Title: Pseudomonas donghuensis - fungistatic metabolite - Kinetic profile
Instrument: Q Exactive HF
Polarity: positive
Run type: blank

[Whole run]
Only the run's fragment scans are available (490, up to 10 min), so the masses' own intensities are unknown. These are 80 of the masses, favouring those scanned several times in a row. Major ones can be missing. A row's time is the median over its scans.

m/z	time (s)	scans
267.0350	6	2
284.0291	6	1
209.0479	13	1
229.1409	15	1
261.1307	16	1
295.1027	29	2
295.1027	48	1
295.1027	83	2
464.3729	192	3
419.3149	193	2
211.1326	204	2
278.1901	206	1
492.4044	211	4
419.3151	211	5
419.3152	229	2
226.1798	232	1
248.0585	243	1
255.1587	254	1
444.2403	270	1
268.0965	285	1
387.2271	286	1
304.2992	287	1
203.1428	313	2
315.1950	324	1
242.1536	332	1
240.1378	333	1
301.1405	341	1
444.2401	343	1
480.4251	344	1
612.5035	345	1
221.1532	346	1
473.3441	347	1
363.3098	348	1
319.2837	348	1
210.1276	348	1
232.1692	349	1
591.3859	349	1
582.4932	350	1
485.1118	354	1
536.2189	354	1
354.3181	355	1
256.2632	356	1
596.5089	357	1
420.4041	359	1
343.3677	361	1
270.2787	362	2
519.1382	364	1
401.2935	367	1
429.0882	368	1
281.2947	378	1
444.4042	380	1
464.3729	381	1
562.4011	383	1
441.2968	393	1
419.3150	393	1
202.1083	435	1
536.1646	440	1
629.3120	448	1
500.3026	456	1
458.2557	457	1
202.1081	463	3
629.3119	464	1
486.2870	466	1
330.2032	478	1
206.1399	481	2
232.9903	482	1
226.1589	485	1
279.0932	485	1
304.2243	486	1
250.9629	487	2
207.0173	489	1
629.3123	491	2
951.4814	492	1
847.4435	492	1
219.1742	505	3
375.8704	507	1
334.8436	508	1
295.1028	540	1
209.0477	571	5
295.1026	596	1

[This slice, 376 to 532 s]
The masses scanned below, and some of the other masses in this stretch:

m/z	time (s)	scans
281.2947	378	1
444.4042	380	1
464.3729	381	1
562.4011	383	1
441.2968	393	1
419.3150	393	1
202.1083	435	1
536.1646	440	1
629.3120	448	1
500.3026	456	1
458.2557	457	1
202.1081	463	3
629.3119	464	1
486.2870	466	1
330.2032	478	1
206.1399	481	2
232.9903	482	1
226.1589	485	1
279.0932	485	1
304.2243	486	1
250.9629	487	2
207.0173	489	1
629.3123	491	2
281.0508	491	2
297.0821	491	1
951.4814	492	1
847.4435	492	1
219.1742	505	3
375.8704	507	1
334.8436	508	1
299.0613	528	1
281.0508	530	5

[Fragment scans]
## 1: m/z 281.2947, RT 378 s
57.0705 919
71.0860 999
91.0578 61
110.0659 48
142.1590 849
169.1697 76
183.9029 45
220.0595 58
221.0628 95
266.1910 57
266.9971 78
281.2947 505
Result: C18H37N2+; most likely C18H36N2 as [M+H]+. No structure assigned. Estimated probability 0.97. Class: Organonitrogen compounds.

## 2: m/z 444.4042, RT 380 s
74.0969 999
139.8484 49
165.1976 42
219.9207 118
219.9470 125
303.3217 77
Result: Ion formula probably C26H54NO4+. Estimated probability 0.74. Class: Glycerolipids.

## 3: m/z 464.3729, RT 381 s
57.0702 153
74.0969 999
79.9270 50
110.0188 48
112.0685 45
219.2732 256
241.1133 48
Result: Peaks explained: 74.0969 C4H12N+, 57.0702 C4H9+. The ion is C28H50NO4+. Estimated probability 0.90.

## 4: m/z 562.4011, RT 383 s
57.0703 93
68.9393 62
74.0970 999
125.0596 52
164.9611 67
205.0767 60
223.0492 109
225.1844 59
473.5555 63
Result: Small ions: 125.0596 C7H9O2+, 57.0703 C4H9+.

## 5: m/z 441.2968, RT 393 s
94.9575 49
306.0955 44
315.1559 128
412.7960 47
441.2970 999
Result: Ion formula probably C26H42NaO4+.

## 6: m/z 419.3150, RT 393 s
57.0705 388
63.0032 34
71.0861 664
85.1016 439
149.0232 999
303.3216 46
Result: Fragments: 149.0232 C8H5O3+, 71.0861 C5H11+. C26H43O4+; most likely C26H42O4 as [M+H]+. No structure assigned. Estimated probability 0.98. Class: Benzene and substituted derivatives.

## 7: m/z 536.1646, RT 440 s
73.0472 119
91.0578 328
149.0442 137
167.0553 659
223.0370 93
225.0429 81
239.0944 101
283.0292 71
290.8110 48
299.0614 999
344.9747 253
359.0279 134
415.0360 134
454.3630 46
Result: Reads as siloxane background ion. Estimated probability 0.95.

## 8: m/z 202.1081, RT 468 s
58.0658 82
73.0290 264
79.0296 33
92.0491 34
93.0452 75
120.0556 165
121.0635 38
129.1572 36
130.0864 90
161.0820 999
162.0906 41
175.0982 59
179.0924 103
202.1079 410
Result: The ion is C10H12N5+. This scan alone may not settle the call. Estimated probability 0.91.

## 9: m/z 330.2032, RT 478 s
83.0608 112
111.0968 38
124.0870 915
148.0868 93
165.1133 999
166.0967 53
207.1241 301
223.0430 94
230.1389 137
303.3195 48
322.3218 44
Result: Candidate ion formulas, none certain: C16H24N7O+, score 0.18. Small ions: 165.1133 C8H13N4+, 124.0870 C6H10N3+, 83.0608 C4H7N2+.

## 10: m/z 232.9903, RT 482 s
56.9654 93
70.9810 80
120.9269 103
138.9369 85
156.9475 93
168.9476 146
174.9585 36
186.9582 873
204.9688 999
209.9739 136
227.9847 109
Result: Reads as inorganic or metal-containing ion. Estimated probability 0.80.

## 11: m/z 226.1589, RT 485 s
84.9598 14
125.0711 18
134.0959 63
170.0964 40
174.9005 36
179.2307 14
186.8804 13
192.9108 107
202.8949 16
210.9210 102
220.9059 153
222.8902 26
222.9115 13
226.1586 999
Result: Losses from the precursor: C4H8 to 170.0964. Small ions: 170.0964 C12H12N+.

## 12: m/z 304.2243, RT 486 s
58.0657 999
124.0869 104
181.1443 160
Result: Peaks explained: 181.1443 C9H17N4+, 58.0657 C3H8N+. C15H26N7+; most likely C15H25N7 as [M+H]+. No structure assigned. Estimated probability 0.78.

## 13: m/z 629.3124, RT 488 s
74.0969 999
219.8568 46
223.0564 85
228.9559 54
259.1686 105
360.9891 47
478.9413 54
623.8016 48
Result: The ion is best explained as C23H49F3N4O10P+.

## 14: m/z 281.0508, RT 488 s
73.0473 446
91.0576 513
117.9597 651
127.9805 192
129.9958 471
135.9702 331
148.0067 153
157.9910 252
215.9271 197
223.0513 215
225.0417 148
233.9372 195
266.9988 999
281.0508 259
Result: Reads as siloxane background ion. This scan alone may not settle the call. Estimated probability 0.93.

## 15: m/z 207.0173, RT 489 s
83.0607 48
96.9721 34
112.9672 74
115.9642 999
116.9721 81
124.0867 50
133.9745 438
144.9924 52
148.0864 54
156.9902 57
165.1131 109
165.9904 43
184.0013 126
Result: Unknown.

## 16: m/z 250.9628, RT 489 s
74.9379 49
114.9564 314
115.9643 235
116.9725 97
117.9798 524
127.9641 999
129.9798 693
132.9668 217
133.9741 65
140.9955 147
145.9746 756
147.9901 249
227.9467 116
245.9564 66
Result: Reads as inorganic or metal-containing ion. Estimated probability 0.80.

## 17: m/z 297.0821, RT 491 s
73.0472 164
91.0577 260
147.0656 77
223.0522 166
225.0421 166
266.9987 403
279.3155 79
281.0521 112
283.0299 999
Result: Likely iron adduct ion: FeC10H25O4S+. Estimated probability 0.68.

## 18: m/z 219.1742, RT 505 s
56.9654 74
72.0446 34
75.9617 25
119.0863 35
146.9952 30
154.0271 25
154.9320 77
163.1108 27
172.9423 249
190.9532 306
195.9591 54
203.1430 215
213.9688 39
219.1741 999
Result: Fragments: 203.1430 C14H19O+, 119.0863 C9H11+. The ion is C15H23O+.

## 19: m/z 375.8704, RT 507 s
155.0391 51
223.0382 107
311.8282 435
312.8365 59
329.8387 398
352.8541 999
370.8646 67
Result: Reads as inorganic or metal-containing ion. Estimated probability 0.80.

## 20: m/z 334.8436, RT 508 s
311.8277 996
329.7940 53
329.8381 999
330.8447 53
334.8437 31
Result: Reads as inorganic or metal-containing ion. Estimated probability 0.80.

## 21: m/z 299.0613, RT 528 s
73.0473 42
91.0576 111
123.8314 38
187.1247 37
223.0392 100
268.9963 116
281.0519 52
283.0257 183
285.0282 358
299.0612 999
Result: Reads as metal adduct ion. Estimated probability 0.52.

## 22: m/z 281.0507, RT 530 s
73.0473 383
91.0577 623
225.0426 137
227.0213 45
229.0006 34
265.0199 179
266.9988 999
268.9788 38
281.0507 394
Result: Reads as siloxane background ion. Estimated probability 0.95.

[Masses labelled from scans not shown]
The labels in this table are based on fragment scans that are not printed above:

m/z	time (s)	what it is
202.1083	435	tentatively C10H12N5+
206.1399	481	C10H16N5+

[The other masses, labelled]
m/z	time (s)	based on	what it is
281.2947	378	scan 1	probably C18H36N2 [M+H]+
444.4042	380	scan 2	tentatively C26H54NO4+
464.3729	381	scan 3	C28H50NO4+
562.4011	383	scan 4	not assigned
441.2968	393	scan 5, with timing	probably [M+Na]+ of the molecule that gives 419.3150 (C26H42O4)
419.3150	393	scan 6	probably C26H42O4 [M+H]+
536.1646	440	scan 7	probably a siloxane background ion
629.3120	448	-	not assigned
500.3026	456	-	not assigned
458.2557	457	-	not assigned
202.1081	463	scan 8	probably C10H12N5+
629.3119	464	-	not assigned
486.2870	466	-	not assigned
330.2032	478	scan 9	not assigned
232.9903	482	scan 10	probably an inorganic or metal-containing ion
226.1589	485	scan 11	not assigned
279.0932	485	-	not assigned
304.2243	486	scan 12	probably C15H25N7 [M+H]+
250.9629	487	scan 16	probably an inorganic or metal-containing ion
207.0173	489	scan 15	not assigned
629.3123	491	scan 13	C23H49F3N4O10P+
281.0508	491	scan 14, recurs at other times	probably a siloxane background ion (perhaps background, or a peak's tail)
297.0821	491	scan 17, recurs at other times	probably an iron adduct ion (perhaps background, or a peak's tail)
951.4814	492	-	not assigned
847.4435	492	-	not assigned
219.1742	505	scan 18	probably C15H23O+
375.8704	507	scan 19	probably an inorganic or metal-containing ion
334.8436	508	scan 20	probably an inorganic or metal-containing ion
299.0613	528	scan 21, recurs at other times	probably a metal adduct ion (perhaps background, or a peak's tail)
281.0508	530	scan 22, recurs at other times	probably a siloxane background ion (perhaps background, or a peak's tail)

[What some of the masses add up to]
- At 393 s, 2 masses probably come from one molecule, C26H42O4: 419.3150 [M+H]+ and 441.2968 [M+Na]+.